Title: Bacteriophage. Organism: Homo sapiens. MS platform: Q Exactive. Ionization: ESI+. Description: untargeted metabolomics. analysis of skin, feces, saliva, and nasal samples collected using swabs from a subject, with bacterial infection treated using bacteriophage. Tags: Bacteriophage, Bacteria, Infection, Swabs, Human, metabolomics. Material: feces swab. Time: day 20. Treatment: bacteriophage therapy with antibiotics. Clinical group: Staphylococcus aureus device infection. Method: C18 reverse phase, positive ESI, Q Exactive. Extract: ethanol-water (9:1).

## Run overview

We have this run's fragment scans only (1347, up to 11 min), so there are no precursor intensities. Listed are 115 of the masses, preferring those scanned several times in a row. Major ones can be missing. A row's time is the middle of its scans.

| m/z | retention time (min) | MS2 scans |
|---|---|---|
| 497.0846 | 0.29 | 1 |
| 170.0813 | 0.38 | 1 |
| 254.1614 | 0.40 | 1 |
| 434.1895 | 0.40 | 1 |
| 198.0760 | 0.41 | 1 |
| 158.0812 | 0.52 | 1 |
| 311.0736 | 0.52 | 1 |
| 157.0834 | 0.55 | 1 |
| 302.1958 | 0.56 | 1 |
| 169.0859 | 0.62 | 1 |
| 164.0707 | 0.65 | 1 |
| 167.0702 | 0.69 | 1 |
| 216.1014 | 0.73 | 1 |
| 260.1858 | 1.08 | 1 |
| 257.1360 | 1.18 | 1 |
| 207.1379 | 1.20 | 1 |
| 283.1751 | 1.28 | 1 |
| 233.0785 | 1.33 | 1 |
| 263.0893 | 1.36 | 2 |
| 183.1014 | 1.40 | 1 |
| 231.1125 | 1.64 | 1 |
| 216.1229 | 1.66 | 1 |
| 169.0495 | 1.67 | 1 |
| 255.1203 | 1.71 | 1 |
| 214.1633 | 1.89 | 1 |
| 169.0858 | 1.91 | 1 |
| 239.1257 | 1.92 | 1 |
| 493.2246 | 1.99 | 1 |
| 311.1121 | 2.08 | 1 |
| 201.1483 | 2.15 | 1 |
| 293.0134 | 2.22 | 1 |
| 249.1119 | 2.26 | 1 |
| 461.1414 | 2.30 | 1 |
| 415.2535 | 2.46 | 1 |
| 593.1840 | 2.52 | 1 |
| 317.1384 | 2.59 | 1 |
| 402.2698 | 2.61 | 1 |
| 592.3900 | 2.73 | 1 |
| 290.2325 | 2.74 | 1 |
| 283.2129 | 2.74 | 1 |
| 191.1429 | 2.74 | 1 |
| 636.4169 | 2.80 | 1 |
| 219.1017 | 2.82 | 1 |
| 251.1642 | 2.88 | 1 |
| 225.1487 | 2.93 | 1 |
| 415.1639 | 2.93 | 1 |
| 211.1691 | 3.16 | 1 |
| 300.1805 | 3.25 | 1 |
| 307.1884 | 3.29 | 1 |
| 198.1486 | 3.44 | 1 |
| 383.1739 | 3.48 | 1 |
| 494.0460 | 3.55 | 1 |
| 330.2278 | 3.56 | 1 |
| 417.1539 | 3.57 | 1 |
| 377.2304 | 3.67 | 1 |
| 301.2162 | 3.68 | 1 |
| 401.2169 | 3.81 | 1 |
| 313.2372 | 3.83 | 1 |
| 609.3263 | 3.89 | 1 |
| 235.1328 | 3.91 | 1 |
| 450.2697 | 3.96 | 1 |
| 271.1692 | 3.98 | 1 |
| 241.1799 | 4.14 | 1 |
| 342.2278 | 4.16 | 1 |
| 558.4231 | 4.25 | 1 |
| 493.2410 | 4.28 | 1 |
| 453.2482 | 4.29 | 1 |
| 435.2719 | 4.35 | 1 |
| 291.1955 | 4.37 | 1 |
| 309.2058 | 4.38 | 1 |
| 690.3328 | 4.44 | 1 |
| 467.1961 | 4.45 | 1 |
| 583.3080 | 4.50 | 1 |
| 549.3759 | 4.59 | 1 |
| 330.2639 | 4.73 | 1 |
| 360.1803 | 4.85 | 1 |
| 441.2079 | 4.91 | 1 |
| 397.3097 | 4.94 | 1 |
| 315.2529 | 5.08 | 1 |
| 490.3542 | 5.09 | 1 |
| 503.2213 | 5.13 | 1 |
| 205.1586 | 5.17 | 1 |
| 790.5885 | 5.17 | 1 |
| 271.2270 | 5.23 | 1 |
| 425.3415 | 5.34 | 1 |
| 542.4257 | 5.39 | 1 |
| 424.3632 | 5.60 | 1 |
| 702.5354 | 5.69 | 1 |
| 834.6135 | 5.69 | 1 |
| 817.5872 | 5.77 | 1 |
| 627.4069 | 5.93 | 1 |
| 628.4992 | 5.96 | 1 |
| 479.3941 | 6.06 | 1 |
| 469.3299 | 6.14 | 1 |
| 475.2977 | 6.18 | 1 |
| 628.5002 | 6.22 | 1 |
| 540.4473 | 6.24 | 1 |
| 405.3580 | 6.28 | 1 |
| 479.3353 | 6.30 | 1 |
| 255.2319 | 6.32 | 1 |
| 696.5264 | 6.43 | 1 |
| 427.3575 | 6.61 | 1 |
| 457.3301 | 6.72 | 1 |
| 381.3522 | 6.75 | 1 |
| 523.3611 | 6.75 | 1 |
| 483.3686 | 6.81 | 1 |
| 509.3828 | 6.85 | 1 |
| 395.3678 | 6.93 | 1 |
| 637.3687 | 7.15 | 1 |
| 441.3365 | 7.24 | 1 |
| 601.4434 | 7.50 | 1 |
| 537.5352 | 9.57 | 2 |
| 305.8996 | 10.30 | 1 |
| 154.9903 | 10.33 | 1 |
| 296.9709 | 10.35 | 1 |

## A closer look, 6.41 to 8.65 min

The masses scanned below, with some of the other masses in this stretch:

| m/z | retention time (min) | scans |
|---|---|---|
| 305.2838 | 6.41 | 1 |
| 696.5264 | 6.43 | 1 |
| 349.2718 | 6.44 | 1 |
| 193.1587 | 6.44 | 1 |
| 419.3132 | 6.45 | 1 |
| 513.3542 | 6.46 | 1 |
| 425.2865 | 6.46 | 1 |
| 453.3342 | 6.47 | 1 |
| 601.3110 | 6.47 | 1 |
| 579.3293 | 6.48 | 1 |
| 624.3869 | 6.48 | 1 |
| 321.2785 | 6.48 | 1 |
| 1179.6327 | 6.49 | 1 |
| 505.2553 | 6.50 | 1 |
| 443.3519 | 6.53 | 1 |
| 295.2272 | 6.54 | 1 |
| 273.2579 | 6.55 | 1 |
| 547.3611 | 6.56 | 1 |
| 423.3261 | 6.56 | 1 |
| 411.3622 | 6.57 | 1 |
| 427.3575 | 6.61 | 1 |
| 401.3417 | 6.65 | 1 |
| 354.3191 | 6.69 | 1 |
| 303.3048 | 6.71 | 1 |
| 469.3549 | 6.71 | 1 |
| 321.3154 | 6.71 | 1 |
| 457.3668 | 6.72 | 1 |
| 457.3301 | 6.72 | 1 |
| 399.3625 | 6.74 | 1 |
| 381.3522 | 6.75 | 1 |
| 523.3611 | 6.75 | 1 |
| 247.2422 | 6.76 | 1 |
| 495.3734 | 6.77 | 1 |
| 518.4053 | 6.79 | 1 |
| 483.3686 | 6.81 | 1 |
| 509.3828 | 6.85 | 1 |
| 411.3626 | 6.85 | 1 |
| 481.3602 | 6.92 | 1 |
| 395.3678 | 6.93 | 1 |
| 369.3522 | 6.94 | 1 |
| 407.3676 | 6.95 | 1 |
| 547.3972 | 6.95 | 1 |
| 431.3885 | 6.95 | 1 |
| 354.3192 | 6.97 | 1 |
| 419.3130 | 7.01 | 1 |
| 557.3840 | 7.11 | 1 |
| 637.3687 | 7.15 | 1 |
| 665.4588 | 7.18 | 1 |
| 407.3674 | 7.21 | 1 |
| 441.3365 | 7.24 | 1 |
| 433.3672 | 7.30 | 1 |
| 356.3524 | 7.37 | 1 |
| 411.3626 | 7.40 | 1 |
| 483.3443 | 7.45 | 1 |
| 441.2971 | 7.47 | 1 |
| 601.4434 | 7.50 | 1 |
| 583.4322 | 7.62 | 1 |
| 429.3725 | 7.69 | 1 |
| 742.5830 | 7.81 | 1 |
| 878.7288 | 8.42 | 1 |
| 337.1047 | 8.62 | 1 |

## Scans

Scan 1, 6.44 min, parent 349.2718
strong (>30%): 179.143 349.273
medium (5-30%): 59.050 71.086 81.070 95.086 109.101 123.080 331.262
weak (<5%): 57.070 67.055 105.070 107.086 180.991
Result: Tentative composition C20H38NaO3+. Another ion of the same compound would help confirm this. Confidence 0.72.
Fragment ions: 57.070: C4H9+; 59.050: C3H7O+; 67.055: C5H7+; 71.086: C5H11+; 81.070: C6H9+; 95.086: C7H11+; 105.070: C8H9+; 107.086: C8H11+; 109.101: C8H13+; 123.080: C8H11O+; 179.143: C12H19O+; 349.273: C20H38NaO3+ precursor

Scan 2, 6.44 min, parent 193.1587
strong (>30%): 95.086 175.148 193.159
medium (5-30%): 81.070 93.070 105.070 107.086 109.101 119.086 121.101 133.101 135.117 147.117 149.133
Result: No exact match. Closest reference: 12-Hydroxy lauric acid, O=C(O)CCCCCCCCCCCO ([M+H-2H2O]+ 181.1587), shifted by +12.0000 (+C). Ion formula C13H21O+.
Fragment ions: 81.070: C6H9+ loss of C7H12O; 93.070: C7H9+ loss of C6H12O; 95.086: C7H11+ loss of C6H10O; 105.070: C8H9+ loss of C5H12O; 107.086: C8H11+ loss of C5H10O; 109.101: C8H13+ loss of C5H8O; 119.086: C9H11+ loss of C4H10O; 121.101: C9H13+ loss of C4H8O; 133.101: C10H13+ loss of C3H8O; 135.117: C10H15+ loss of C3H6O; 147.117: C11H15+ loss of C2H6O; 149.133: C11H17+ loss of C2H4O; 175.148: C13H19+ loss of H2O; 193.159: C13H21O+ precursor

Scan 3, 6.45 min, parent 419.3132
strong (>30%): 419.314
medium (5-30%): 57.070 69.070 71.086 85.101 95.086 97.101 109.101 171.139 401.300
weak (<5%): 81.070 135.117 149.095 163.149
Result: C24H44NaO4+; most likely C24H44O4 as [M+Na]+. No structure assigned. A better scan would help confirm this. Confidence 0.79.
Fragment ions: 57.070: C4H9+; 69.070: C5H9+; 71.086: C5H11+; 81.070: C6H9+; 85.101: C6H13+; 95.086: C7H11+; 97.101: C7H13+; 109.101: C8H13+; 135.117: C10H15+; 163.149: C12H19+; 171.139: C10H19O2+; 419.314: C24H44NaO4+ precursor

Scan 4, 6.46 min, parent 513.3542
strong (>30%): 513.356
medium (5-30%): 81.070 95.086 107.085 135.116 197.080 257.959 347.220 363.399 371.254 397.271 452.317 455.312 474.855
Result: Fragments with one fitting formula: 107.085 C8H11+, 95.086 C7H11+, 81.070 C6H9+. Tentative formulas, best first: C27H49N2O7+ 0.12. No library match.

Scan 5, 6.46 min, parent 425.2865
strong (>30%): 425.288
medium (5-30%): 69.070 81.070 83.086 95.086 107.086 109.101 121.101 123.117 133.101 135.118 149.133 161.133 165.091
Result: Fragments with one fitting formula: 165.091 C10H13O2+, 161.133 C12H17+, 149.133 C11H17+, 133.101 C10H13+, 123.117 C9H15+, 121.101 C9H13+, 109.101 C8H13+, 107.086 C8H11+, 95.086 C7H11+, 83.086 C6H11+, 81.070 C6H9+, 69.070 C5H9+. No formula scored well. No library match.

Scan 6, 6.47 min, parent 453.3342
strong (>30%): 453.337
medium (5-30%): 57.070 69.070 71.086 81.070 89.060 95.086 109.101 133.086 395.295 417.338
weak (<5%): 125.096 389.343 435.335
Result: Fragments with one fitting formula: 133.086 C6H13O3+, 125.096 C8H13O+, 109.101 C8H13+, 95.086 C7H11+, 89.060 C4H9O2+, 81.070 C6H9+, 71.086 C5H11+, 69.070 C5H9+. Possible markers: 133.086 (polyethylene glycol unit), 89.060 (polyethylene glycol unit). No formula scored well. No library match.

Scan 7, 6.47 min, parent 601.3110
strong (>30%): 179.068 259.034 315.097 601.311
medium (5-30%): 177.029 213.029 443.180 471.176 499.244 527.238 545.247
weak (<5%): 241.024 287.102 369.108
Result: C28H51NaO10P+; most likely C28H51O10P as [M+Na]+. No structure assigned. Confidence 0.82.
Fragment ions: 177.029: C4H11NaO4P+; 179.068: C8H12NaO3+; 213.029: C7H11NaO4P+; 241.024: C8H11NaO5P+; 259.034: C8H13NaO6P+; 287.102: C11H21NaO5P+; 315.097: C12H21NaO6P+; 369.108: C15H23NaO7P+; 443.180: C19H33NaO8P+ loss of C9H18O2; 471.176: C20H33NaO9P+ loss of C8H18O; 499.244: C23H41NaO8P+ loss of C5H10O2; 527.238: C24H41NaO9P+ loss of C4H10O; 545.247: C24H43NaO10P+ loss of C4H8; 601.311: C28H51NaO10P+ precursor

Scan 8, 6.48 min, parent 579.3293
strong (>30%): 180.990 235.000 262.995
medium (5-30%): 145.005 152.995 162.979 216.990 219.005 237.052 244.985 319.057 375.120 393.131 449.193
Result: Elutes with scan 7, and together they fit one molecule, C28H51O10P, as [M+Na]+ there and [M+H]+ here. The ion is then C28H52O10P+.
Fragment ions: 145.005: C5H6O3P+; 152.995: C3H6O5P+; 162.979: C4H4O5P+; 180.990: C4H6O6P+; 216.990: C7H6O6P+; 219.005: C7H8O6P+; 235.000: C7H8O7P+; 237.052: C8H14O6P+; 244.985: C8H6O7P+; 262.995: C8H8O8P+; 393.131: C16H26O9P+ loss of C12H26O; 449.193: C20H34O9P+ loss of C8H18O
Possible structures for C28H51O10P [M+H]+ (probability): CCCCOC(=O)CC(C(=O)OCCCC)P(=O)(OCCCC)C(CC(=O)OCCCC)C(=O)OCCCC (in silico): 18%; something else: 82%

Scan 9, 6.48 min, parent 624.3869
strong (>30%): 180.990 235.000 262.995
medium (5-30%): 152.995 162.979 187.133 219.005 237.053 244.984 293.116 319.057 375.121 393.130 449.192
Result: Tentative composition C30H59NO10P+. Confidence 0.67.
Fragment ions: 152.995: C3H6O5P+; 162.979: C4H4O5P+; 180.990: C4H6O6P+; 187.133: C10H19O3+; 219.005: C7H8O6P+; 235.000: C7H8O7P+; 237.053: C8H14O6P+; 244.984: C8H6O7P+; 262.995: C8H8O8P+; 293.116: C12H22O6P+; 319.057: C12H16O8P+

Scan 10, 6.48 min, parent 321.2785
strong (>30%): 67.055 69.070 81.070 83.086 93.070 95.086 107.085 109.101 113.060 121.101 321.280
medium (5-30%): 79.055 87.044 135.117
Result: Ion formula C21H37O2+; adduct and structure open. Confidence 1.00.
Fragment ions: 67.055: C5H7+; 69.070: C5H9+; 79.055: C6H7+; 81.070: C6H9+; 83.086: C6H11+; 87.044: C4H7O2+; 93.070: C7H9+; 95.086: C7H11+; 107.085: C8H11+; 109.101: C8H13+; 113.060: C6H9O2+; 121.101: C9H13+; 135.117: C10H15+ loss of C11H22O2; 321.280: C21H37O2+ precursor

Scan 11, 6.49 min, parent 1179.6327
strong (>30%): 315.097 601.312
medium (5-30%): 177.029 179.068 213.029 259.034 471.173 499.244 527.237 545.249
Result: Elutes with scan 7, and together they fit one molecule, C28H51O10P, as [M+Na]+ there and [2M+Na]+ here. The ion is then C56H102NaO20P2+.
Fragment ions: 177.029: C4H11NaO4P+; 179.068: C8H12NaO3+; 213.029: C7H11NaO4P+; 259.034: C8H13NaO6P+; 315.097: C12H21NaO6P+

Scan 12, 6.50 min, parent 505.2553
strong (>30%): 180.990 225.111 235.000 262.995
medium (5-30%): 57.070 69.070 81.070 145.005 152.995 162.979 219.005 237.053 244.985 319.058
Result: Fragments with one fitting formula: 81.070 C6H9+, 69.070 C5H9+, 57.070 C4H9+. No formula scored well. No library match.

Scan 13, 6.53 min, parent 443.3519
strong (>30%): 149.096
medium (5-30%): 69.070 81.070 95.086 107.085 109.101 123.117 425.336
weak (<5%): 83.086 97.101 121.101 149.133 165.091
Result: Ion formula C29H47O3+; adduct and structure open. Confidence 0.99. Likely class: Prenol lipids.
Fragment ions: 69.070: C5H9+; 81.070: C6H9+; 83.086: C6H11+; 95.086: C7H11+; 97.101: C7H13+; 107.085: C8H11+; 109.101: C8H13+; 121.101: C9H13+; 123.117: C9H15+; 149.096: C10H13O+; 149.133: C11H17+; 165.091: C10H13O2+

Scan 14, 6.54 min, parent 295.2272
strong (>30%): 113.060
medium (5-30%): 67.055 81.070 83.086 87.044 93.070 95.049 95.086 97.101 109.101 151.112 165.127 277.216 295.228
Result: Ion formula C18H31O3+; adduct and structure open. Confidence 1.00.
Fragment ions: 67.055: C5H7+; 81.070: C6H9+; 83.086: C6H11+; 87.044: C4H7O2+; 93.070: C7H9+; 95.049: C6H7O+; 95.086: C7H11+; 97.101: C7H13+ loss of C11H18O3; 109.101: C8H13+ loss of C10H18O3; 113.060: C6H9O2+ loss of C12H22O; 151.112: C10H15O+ loss of C8H16O2; 165.127: C11H17O+ loss of C7H14O2; 277.216: C18H29O2+ loss of H2O; 295.228: C18H31O3+ precursor
Possible structures for C18H30O3 [M+H]+ (probability): (3-oxocyclohexen-1-yl) dodecanoate, CCCCCCCCCCCC(=O)OC1=CC(=O)CCC1: 19%; CCCCCCCCCCCC(=O)C1=C(O)CCCC1=O (in silico): 3%; something else: 78%

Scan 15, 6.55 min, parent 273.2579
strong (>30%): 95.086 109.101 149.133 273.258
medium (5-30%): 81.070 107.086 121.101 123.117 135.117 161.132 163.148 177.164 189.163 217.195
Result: Ion formula C20H33+; adduct and structure open. Confidence 1.00.
Fragment ions: 81.070: C6H9+ loss of C14H24; 95.086: C7H11+ loss of C13H22; 107.086: C8H11+ loss of C12H22; 109.101: C8H13+ loss of C12H20; 121.101: C9H13+ loss of C11H20; 123.117: C9H15+ loss of C11H18; 135.117: C10H15+ loss of C10H18; 149.133: C11H17+ loss of C9H16; 161.132: C12H17+ loss of C8H16; 163.148: C12H19+ loss of C8H14; 177.164: C13H21+ loss of C7H12; 189.163: C14H21+ loss of C6H12; 217.195: C16H25+ loss of C4H8; 273.258: C20H33+ precursor

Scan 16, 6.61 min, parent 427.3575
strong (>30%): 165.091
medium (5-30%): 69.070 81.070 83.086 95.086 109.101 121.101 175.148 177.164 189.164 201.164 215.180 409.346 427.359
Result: Ion formula C29H47O2+; adduct and structure open. Confidence 0.99.
Fragment ions: 69.070: C5H9+; 81.070: C6H9+; 83.086: C6H11+; 95.086: C7H11+; 109.101: C8H13+; 121.101: C9H13+; 165.091: C10H13O2+; 175.148: C13H19+; 177.164: C13H21+; 189.164: C14H21+; 201.164: C15H21+; 215.180: C16H23+; 409.346: C29H45O+ loss of H2O; 427.359: C29H47O2+ precursor

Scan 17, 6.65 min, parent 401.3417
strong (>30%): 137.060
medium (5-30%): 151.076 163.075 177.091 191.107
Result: Ion formula C27H45O2+; adduct and structure open. Confidence 0.99. Likely class: Prenol lipids.
Fragment ions: 137.060: C8H9O2+; 151.076: C9H11O2+; 163.075: C10H11O2+; 177.091: C11H13O2+; 191.107: C12H15O2+

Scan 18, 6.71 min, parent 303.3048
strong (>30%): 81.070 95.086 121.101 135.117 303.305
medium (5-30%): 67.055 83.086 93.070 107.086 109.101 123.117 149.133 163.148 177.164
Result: Ion formula C22H39+; adduct and structure open. Confidence 0.98.
Fragment ions: 67.055: C5H7+; 81.070: C6H9+; 83.086: C6H11+; 93.070: C7H9+; 95.086: C7H11+; 107.086: C8H11+ loss of C14H28; 109.101: C8H13+ loss of C14H26; 121.101: C9H13+ loss of C13H26; 123.117: C9H15+ loss of C13H24; 135.117: C10H15+ loss of C12H24; 149.133: C11H17+ loss of C11H22; 163.148: C12H19+ loss of C10H20; 177.164: C13H21+ loss of C9H18; 303.305: C22H39+ precursor

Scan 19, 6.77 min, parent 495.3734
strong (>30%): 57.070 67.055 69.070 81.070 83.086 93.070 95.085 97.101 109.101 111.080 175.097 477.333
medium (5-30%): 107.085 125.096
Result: Fragments with one fitting formula: 125.096 C8H13O+, 111.080 C7H11O+, 109.101 C8H13+, 107.085 C8H11+, 97.101 C7H13+, 95.085 C7H11+, 93.070 C7H9+, 83.086 C6H11+, 81.070 C6H9+, 69.070 C5H9+, 67.055 C5H7+, 57.070 C4H9+. No formula scored well. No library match.

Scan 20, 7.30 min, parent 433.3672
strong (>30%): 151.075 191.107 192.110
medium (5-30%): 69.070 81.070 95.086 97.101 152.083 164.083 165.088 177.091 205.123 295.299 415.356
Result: Tentative composition C28H49O3+. Confidence 0.62.
Fragment ions: 69.070: C5H9+; 81.070: C6H9+; 95.086: C7H11+; 97.101: C7H13+; 151.075: C9H11O2+; 152.083: C9H12O2+•; 164.083: C10H12O2+•; 177.091: C11H13O2+; 191.107: C12H15O2+; 205.123: C13H17O2+; 295.299: C20H39O+ loss of C8H10O2; 415.356: C28H47O2+ loss of H2O
Possible structures for C28H48O3 [M+H]+ (probability): 13'-Hydroxy-gamma-tocopherol, Cc1c(O)cc2c(c1C)OC(C)(CCCC(C)CCCC(C)CCCC(C)CO)CC2: 10%; Cc1c(O)cc2c(c1C)OC(C)(CCCC(C)CCCC(C)CCCC(C)C)C(O)C2 (in silico): 3%; Cc1cc(O)c(C)c2c1OC(C)(CCCC(C)CCCC(C)CCCC(C)CO)CC2 (in silico): 3%; something else: 84%

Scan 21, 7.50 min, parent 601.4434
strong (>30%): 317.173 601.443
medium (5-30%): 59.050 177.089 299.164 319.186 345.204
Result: Tentative composition C32H66KO7+. Another ion of the same compound would help confirm this. Confidence 0.66.
Fragment ions: 59.050: C3H7O+; 317.173: C14H30KO5+; 345.204: C16H34KO5+; 601.443: C32H66KO7+ precursor

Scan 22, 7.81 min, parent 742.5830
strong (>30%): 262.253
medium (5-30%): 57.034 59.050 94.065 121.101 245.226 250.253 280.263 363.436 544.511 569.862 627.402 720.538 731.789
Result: C42H80NO9+; most likely C42H79NO9 as [M+H]+. No structure assigned. Confidence 0.93. Likely class: Sphingolipids.
Fragment ions: 57.034: C3H5O+; 59.050: C3H7O+; 94.065: C6H8N+; 121.101: C9H13+; 245.226: C18H29+; 250.253: C17H32N+; 262.253: C18H32N+; 280.263: C18H34NO+; 544.511: C36H66NO2+ loss of C6H14O7

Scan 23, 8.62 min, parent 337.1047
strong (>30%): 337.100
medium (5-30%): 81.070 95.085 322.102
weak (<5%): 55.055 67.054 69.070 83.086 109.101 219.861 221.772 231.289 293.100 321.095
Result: Fragments with one fitting formula: 109.101 C8H13+, 95.085 C7H11+, 83.086 C6H11+, 81.070 C6H9+, 69.070 C5H9+, 67.054 C5H7+. No formula scored well. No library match.

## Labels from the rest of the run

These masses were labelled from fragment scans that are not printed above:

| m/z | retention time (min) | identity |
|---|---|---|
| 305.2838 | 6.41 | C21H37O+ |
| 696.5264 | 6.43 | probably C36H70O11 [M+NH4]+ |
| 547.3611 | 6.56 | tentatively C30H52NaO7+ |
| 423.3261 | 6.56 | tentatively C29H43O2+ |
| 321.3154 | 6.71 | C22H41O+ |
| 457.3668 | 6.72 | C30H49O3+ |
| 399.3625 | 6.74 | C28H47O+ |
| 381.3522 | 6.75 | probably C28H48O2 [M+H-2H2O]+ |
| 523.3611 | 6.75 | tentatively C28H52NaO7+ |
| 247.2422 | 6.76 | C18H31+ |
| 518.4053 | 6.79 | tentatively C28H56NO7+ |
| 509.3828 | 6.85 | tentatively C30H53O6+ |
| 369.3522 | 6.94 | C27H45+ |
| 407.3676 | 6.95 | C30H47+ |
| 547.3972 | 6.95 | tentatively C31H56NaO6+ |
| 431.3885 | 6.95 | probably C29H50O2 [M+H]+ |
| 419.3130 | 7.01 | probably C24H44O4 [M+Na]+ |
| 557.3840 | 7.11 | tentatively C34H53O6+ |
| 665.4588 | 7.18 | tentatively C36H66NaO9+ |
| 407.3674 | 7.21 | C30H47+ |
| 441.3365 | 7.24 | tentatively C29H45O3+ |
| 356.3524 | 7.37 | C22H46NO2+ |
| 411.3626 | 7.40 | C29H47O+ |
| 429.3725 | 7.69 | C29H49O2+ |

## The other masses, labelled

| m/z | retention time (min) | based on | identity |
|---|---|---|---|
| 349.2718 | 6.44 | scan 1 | tentatively C20H38NaO3+ |
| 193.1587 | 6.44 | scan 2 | C13H21O+ |
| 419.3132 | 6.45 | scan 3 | probably C24H44O4 [M+Na]+ |
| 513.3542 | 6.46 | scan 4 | unlabelled |
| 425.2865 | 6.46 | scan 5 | unlabelled |
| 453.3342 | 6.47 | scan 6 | unlabelled |
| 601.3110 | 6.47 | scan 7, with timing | probably [M+Na]+ of the molecule that gives 579.3293 (C28H51O10P) |
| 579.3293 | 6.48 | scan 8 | probably C28H51O10P [M+H]+ |
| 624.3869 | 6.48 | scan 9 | tentatively C30H59NO10P+ |
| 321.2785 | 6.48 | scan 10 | C21H37O2+ |
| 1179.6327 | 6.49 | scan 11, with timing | probably [2M+Na]+ of the molecule that gives 579.3293 (C28H51O10P) |
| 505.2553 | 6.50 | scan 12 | unlabelled |
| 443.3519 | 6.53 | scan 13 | C29H47O3+ |
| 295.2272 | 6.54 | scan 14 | C18H31O3+ |
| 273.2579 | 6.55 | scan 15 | C20H33+ |
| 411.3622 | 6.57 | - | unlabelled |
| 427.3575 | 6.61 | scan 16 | C29H47O2+ |
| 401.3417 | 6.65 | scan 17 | C27H45O2+ |
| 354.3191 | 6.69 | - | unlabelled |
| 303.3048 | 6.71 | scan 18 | C22H39+ |
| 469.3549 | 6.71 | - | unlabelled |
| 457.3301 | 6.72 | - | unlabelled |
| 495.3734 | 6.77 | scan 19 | unlabelled |
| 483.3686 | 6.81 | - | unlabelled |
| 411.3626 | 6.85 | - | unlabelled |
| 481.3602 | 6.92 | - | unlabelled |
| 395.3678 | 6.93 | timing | probably [M+H-2H2O]+ of the molecule that gives 431.3885 (C29H50O2) |
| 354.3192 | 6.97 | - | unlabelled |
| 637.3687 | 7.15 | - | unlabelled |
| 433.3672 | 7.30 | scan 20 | tentatively C28H49O3+ |
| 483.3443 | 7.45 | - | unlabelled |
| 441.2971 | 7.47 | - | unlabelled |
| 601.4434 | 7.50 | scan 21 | tentatively C32H66KO7+ |
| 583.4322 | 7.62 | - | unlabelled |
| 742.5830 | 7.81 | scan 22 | probably C42H79NO9 [M+H]+ |
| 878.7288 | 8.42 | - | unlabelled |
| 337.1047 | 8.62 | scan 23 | unlabelled |

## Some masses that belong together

- At 6.48 min, 3 masses probably come from one molecule, C28H51O10P: 579.3293 [M+H]+, 601.3110 [M+Na]+ and 1179.6327 [2M+Na]+.
- At 6.95 min, 2 masses probably come from one molecule, C29H50O2: 431.3885 [M+H]+ and 395.3678 [M+H-2H2O]+.